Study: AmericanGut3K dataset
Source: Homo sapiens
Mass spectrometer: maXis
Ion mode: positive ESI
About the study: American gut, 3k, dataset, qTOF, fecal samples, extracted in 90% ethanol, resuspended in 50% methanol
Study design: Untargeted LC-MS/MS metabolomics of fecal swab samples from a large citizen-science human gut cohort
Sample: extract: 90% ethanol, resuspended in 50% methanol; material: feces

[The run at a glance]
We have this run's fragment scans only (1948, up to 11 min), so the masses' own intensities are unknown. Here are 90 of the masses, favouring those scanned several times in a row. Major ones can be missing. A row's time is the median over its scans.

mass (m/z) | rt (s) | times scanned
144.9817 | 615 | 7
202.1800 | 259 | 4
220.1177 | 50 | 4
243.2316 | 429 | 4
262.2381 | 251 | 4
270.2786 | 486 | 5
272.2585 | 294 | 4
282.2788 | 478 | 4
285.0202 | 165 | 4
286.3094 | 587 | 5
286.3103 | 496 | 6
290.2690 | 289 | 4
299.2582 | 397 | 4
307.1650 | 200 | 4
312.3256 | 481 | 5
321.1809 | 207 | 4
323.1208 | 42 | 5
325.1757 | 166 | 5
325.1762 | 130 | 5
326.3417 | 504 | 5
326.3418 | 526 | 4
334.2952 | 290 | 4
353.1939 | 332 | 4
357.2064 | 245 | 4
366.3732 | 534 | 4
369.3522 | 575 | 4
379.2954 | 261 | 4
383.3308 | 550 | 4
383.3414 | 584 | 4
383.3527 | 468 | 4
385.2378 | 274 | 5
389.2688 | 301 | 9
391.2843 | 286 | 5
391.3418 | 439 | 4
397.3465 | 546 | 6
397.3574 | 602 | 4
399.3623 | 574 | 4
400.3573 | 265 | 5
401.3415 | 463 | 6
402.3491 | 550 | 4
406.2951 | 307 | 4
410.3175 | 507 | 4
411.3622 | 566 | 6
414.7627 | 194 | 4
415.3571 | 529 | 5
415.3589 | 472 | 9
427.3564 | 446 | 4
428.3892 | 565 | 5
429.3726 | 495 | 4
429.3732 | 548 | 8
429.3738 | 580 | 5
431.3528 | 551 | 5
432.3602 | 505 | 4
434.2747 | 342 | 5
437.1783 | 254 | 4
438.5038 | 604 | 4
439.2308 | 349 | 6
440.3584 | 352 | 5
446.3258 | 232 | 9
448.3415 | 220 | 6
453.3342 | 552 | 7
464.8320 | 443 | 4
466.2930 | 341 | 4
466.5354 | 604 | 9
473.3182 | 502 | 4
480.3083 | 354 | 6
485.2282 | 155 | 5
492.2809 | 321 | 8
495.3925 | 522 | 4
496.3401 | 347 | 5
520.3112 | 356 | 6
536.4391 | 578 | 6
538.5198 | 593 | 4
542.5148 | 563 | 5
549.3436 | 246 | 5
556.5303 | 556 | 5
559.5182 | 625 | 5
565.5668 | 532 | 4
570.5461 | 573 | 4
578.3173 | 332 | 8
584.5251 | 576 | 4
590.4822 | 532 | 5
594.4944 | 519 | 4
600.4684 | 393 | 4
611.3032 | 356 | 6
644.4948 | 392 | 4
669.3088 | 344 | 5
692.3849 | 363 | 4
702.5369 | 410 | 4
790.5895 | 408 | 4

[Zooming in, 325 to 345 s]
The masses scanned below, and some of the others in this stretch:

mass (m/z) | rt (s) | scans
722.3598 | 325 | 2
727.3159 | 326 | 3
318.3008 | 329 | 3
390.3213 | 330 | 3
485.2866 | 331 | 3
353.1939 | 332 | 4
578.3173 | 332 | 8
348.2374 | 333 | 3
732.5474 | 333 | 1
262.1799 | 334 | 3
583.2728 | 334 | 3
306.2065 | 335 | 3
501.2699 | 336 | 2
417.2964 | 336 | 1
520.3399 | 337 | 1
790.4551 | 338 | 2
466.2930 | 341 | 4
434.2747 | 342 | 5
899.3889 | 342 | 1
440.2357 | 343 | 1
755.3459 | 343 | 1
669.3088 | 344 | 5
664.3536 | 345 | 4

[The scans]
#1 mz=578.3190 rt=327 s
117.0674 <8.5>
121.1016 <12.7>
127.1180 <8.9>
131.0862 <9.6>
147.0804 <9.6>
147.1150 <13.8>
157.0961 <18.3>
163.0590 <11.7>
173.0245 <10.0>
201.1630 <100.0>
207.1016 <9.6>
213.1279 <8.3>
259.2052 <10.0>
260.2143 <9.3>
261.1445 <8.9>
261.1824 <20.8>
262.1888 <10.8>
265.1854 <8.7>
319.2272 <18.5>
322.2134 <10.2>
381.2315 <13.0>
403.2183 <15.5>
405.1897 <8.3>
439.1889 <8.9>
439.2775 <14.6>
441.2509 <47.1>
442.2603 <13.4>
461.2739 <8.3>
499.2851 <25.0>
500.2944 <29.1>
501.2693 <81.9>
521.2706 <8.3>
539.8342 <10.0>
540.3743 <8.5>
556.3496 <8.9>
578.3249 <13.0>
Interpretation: Ion formula probably C27H48NO12+. A better scan would help confirm this. (p = 0.75).
Peaks: 121.1016: C9H13+; 131.0862: C10H11+; 147.0804: C10H11O+; 163.0590: C6H11O5+; 201.1630: C15H21+; 207.1016: C12H15O3+; 213.1279: C15H17O+; 259.2052: C18H27O+; 319.2272: C20H31O3+; 322.2134: C19H30O4+•; 381.2315: C24H31NO3+•; 403.2183: C16H35O11+; 441.2509: C26H35NO5+•; 442.2603: C26H36NO5+; 461.2739: C23H41O9+; 500.2944: C26H44O9+•; 501.2693: C25H41O10+ (loss of C2H7NO2)

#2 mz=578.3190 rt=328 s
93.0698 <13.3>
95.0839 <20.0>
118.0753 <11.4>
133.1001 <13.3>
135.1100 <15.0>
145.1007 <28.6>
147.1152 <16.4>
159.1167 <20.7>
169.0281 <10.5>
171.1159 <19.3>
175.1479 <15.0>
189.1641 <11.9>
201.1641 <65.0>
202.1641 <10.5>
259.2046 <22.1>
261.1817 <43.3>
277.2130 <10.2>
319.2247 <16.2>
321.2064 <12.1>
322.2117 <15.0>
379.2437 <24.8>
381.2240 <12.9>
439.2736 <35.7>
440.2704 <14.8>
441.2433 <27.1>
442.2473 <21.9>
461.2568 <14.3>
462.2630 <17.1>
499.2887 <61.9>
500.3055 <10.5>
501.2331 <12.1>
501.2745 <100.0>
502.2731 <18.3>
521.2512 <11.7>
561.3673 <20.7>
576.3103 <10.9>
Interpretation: Ion formula probably C27H48NO12+. A better scan would help confirm this. (p = 0.84).
Peaks: 93.0698: C7H9+; 133.1001: C10H13+; 145.1007: C11H13+; 159.1167: C12H15+; 171.1159: C13H15+; 175.1479: C13H19+; 189.1641: C14H21+; 201.1641: C15H21+; 259.2046: C18H27O+; 319.2247: C20H31O3+; 321.2064: C19H29O4+; 322.2117: C19H30O4+•; 381.2240: C21H33O6+; 461.2568: C19H41O12+; 462.2630: C26H38O7+•; 499.2887: C26H43O9+ (loss of CH5NO3); 501.2331: C24H37O11+; 502.2731: C25H42O10+•

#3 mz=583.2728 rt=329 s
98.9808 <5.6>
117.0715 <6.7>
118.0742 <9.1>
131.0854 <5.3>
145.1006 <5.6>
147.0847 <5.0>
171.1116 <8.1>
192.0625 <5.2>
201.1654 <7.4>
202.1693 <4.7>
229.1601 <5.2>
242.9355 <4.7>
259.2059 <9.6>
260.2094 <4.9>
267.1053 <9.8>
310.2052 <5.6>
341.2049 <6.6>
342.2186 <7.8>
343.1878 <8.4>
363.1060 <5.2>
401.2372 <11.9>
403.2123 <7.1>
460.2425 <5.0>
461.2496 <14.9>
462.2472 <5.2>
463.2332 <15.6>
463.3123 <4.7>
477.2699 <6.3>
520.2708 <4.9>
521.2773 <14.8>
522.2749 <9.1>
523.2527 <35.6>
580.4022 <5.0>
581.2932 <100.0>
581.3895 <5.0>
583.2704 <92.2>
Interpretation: Ion formula probably C27H44NaO12+. A better scan would help confirm this.

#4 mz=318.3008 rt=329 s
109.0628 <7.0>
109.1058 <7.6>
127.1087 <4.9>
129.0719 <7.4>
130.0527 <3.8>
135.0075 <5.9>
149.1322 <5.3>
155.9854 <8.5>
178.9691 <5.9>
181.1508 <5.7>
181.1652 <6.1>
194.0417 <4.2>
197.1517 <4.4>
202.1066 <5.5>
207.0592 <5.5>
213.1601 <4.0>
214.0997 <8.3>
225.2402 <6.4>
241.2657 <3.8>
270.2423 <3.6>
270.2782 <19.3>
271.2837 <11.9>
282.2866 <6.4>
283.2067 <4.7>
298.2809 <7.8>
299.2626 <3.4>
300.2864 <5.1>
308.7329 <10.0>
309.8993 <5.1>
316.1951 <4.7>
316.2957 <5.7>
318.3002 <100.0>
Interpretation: Ion formula probably C18H40NO3+.

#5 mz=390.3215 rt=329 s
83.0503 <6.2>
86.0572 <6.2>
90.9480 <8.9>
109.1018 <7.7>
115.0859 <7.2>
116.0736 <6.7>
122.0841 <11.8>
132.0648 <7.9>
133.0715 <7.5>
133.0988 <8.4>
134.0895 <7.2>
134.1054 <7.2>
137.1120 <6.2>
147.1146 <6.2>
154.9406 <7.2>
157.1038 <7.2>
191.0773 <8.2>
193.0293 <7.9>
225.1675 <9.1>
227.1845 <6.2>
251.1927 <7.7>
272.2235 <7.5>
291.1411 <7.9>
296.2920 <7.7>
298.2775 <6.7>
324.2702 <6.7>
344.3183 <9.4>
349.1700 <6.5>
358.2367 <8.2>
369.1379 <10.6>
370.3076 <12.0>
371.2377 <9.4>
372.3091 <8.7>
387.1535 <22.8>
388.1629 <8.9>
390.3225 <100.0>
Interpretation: Neutral losses: H2O to 372.3091. Fragments with one fitting formula: 132.0648 C5H10NO3+, 115.0859 C5H11N2O+, 109.1018 C8H13+. No formula scored well. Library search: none.

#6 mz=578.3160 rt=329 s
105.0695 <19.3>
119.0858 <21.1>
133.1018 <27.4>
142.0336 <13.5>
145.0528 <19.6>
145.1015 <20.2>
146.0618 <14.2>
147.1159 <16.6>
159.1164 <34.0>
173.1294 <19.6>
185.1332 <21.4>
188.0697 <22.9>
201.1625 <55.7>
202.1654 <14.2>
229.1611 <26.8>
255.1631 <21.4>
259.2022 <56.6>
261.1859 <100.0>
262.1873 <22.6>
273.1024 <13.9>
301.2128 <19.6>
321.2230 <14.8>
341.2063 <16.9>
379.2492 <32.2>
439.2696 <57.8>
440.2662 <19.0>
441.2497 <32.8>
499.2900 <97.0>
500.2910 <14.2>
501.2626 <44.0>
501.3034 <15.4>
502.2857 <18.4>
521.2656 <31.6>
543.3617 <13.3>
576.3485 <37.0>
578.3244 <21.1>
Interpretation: Ion formula probably C27H48NO12+. A better scan would help confirm this. (p = 0.87).
Peaks: 105.0695: C8H9+; 119.0858: C9H11+; 133.1018: C10H13+; 145.1015: C11H13+; 147.1159: C11H15+; 159.1164: C12H15+; 185.1332: C14H17+; 188.0697: C11H10NO2+; 201.1625: C15H21+; 261.1859: C17H25O2+; 439.2696: C24H39O7+; 440.2662: C23H38NO7+; 499.2900: C26H43O9+ (loss of CH5NO3); 501.3034: C26H45O9+ (loss of CH3NO3); 502.2857: C21H44NO12+ (loss of C6H4)

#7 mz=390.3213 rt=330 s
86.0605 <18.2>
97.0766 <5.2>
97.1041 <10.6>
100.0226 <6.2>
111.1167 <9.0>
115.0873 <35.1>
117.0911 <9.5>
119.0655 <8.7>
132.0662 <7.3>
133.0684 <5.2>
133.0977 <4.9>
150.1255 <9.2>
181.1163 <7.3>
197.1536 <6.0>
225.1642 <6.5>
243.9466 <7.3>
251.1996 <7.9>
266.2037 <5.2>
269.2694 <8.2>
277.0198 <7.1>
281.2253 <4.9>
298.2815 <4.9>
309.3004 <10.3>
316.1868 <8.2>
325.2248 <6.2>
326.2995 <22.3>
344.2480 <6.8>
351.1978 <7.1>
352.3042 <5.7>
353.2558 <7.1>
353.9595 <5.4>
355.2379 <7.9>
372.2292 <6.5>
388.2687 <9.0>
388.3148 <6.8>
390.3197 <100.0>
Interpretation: Fragments with one fitting formula: 132.0662 C5H10NO3+, 117.0911 C6H13O2+, 115.0873 C5H11N2O+, 111.1167 C8H15+, 97.0766 C5H9N2+, 86.0605 C4H8NO+. No formula scored well. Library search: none.

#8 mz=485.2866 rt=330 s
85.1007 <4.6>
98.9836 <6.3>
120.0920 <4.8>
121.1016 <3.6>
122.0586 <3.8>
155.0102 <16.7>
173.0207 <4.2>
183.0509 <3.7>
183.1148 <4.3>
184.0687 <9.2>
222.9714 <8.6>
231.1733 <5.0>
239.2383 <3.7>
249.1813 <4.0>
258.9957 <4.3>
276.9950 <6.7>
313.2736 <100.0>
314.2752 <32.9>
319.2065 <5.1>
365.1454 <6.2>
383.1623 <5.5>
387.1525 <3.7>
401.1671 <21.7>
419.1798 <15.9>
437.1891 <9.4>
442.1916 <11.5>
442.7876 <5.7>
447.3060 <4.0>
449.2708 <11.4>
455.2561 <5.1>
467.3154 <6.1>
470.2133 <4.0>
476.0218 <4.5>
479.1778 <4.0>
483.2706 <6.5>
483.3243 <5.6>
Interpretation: Probably LPG 16:0, C22H45O9P, as [M+H]+. (p = 0.85).
Peaks: 85.1007: C6H13+; 98.9836: H4O4P+; 155.0102: C3H8O5P+; 173.0207: C3H10O6P+; 183.1148: C7H20O3P+; 231.1733: C16H23O+; 313.2736: C19H37O3+

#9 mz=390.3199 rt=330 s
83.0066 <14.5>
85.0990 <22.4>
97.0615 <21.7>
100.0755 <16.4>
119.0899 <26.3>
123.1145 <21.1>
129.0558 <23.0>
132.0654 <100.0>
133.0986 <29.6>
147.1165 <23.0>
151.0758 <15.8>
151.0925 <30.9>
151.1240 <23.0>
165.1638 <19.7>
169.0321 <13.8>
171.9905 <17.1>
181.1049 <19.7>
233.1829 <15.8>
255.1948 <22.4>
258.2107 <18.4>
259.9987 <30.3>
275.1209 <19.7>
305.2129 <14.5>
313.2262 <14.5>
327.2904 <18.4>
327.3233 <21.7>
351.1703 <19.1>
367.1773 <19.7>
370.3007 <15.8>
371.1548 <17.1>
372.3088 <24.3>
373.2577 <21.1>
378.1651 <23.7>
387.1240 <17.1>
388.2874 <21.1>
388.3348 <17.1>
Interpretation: Neutral losses: H2O to 372.3088. Fragments with one fitting formula: 165.1638 C12H21+, 147.1165 C11H15+, 132.0654 C5H10NO3+. No formula scored well. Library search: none.

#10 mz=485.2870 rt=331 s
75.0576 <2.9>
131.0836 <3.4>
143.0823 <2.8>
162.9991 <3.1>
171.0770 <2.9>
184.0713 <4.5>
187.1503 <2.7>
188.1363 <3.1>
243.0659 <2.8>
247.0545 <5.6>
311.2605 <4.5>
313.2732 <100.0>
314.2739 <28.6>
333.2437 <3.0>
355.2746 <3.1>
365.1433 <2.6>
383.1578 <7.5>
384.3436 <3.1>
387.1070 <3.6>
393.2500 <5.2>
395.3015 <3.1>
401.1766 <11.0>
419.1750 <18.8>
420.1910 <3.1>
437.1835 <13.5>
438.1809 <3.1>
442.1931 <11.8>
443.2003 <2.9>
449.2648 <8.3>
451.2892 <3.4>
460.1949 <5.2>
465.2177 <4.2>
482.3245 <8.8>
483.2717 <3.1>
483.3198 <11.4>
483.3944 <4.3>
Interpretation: Probably LPG 16:0, C22H45O9P, as [M+H]+. (p = 0.75).
Peaks: 313.2732: C19H37O3+; 449.2648: C22H42O7P+ (loss of 2 H2O)

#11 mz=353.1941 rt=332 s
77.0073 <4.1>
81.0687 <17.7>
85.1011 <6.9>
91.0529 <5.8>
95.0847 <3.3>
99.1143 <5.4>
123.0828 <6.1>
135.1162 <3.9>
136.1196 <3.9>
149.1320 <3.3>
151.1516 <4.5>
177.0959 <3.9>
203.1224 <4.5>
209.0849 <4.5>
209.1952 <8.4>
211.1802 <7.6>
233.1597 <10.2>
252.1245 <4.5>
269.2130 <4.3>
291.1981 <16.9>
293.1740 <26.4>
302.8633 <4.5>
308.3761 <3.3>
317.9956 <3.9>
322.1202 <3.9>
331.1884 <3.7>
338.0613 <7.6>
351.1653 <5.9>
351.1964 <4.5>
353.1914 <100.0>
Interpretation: Composition C17H30NaO6+; not identified further. A better scan would help confirm this.

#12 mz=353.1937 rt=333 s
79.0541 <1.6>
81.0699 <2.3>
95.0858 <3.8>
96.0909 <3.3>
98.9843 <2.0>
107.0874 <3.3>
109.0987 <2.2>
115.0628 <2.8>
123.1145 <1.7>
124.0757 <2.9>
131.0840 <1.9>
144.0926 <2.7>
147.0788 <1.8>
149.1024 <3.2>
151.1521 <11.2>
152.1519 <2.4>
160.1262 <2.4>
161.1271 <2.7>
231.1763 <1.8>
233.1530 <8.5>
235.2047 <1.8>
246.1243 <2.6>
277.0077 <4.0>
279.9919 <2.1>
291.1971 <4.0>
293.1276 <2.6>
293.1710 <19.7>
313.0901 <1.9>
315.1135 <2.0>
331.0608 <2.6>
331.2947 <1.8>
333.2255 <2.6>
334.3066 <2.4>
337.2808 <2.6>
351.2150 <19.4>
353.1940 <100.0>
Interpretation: Ion formula probably C17H30NaO6+.

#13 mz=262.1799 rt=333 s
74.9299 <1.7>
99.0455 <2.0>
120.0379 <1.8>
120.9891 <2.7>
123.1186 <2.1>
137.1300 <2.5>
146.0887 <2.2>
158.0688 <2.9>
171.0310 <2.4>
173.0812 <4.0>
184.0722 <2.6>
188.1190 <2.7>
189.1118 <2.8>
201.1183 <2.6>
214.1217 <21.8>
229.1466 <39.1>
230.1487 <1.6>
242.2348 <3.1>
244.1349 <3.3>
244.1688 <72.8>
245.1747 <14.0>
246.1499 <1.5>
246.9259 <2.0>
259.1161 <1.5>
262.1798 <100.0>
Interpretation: Ion formula probably C16H24NO2+. A better scan would help confirm this. (p = 0.90).
Peaks: 214.1217: C14H16NO+; 229.1466: C15H19NO+•; 244.1688: C16H22NO+ (loss of H2O); 262.1798: C16H24NO2+ precursor

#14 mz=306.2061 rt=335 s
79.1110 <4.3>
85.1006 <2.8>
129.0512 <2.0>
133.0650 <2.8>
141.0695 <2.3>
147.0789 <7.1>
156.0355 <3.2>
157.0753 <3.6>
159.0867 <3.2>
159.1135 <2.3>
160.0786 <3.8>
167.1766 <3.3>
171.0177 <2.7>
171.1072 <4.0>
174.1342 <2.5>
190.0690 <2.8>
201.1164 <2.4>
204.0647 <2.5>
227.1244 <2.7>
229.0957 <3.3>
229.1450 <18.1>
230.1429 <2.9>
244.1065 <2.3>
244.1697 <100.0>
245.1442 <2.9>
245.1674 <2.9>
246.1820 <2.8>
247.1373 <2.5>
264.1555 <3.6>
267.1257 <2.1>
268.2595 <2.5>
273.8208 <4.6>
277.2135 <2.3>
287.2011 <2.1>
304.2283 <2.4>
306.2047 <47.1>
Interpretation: Ion C18H28NO3+, likely [M+H]+ of C18H27NO3; structure open. (p = 0.96).
Peaks: 229.1450: C15H19NO+•; 244.1697: C16H22NO+ (loss of C2H6O2); 306.2047: C18H28NO3+ precursor
Candidates for C18H27NO3 [M+H]+, with the chance of each: Droxypropine, CCC(=O)C1(c2ccccc2)CCN(CCOCCO)CC1 (32%); other (68%)

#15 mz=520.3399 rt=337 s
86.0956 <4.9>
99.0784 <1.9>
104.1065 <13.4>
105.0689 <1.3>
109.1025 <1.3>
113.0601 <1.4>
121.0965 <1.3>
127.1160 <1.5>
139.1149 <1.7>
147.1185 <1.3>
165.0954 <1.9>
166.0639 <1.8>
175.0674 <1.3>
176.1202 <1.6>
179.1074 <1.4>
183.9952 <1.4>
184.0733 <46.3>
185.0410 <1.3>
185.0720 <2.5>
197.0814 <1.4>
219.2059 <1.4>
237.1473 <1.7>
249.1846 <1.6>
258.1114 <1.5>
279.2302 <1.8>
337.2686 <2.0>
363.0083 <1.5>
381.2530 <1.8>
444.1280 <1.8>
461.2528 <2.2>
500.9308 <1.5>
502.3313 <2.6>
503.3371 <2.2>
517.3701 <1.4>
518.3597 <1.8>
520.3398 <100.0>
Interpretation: Fragments are those of a lysophosphatidylcholine. Mass fits LPC 18:2, C26H50NO7P, as [M+H]+.
Peaks: 86.0956: C5H12N+; 104.1065: C5H14NO+; 184.0733: C5H15NO4P+; 502.3313: C26H49NO6P+ (loss of H2O); 520.3398: C26H51NO7P+ precursor

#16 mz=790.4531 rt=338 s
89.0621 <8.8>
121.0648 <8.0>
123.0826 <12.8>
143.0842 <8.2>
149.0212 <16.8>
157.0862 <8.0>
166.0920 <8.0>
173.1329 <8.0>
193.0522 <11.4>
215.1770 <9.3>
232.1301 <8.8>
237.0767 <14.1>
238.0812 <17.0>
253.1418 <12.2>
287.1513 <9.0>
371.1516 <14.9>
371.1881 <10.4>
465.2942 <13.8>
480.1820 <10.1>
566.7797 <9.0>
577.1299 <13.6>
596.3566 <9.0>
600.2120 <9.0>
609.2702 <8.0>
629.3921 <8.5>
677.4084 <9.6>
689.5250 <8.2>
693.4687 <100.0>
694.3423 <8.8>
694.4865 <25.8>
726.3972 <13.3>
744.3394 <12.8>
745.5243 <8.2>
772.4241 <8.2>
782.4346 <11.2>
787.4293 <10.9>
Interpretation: Fragments with one fitting formula: 173.1329 C13H17+, 157.0862 C8H13O3+, 121.0648 C8H9O+. No formula scored well. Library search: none.

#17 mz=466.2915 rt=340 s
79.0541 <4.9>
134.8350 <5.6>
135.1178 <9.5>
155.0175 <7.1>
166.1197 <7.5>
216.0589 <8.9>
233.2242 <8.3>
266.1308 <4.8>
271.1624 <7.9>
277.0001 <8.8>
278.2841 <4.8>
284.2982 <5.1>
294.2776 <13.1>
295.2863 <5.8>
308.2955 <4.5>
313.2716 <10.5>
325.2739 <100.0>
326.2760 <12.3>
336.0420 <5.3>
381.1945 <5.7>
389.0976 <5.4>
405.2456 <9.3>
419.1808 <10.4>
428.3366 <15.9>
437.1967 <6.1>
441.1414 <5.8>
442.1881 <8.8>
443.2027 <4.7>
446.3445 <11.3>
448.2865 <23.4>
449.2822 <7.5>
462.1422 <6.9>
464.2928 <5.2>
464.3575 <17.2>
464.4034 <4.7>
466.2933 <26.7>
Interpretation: Lipid: LPE 17:1 (C22H44NO7P, [M+H]+).
Peaks: 79.0541: C6H7+; 278.2841: C19H36N+; 294.2776: C19H36NO+; 308.2955: C20H38NO+; 313.2716: C19H37O3+; 325.2739: C20H37O3+; 466.2933: C22H45NO7P+ precursor

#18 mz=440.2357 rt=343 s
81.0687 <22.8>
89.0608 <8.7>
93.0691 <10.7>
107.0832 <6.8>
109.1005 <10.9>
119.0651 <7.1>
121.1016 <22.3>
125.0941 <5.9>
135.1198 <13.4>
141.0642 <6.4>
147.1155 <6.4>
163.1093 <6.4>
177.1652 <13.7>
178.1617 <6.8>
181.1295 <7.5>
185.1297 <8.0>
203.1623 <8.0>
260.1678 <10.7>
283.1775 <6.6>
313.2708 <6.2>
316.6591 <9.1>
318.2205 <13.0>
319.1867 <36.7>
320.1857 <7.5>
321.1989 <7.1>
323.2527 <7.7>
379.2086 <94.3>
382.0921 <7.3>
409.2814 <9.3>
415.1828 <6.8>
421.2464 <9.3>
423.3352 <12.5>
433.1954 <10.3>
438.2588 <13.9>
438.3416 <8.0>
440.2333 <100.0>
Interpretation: Fragments with one fitting formula: 121.1016 C9H13+, 109.1005 C8H13+, 93.0691 C7H9+. No formula scored well. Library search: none.

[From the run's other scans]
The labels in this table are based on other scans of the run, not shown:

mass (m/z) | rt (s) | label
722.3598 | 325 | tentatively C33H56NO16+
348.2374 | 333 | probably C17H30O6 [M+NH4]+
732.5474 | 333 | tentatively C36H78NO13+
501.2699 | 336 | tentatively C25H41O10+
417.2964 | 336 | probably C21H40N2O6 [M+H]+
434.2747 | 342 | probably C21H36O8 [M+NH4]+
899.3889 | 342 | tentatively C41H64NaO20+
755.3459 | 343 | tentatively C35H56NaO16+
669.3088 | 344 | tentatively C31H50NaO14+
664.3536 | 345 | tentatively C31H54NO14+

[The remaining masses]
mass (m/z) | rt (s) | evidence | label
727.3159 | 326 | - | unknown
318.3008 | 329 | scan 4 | tentatively C18H40NO3+
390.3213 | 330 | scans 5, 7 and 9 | unknown
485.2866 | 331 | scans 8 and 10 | likely LPG 16:0, C22H45O9P [M+H]+
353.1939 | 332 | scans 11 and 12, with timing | probably [M+Na]+ of the molecule that gives 348.2374 (C17H30O6)
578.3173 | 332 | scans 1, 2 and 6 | tentatively C27H48NO12+
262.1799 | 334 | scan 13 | tentatively C16H24NO2+
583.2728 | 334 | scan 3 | tentatively C27H44NaO12+
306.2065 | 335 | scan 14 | probably C18H27NO3 [M+H]+
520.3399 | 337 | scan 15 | LPC 18:2, C26H50NO7P [M+H]+
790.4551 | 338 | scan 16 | unknown
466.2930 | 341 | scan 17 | LPE 17:1, C22H44NO7P [M+H]+
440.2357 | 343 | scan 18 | unknown

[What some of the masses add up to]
- At 333 s, 2 masses probably come from one molecule, C17H30O6: 348.2374 [M+NH4]+ and 353.1939 [M+Na]+.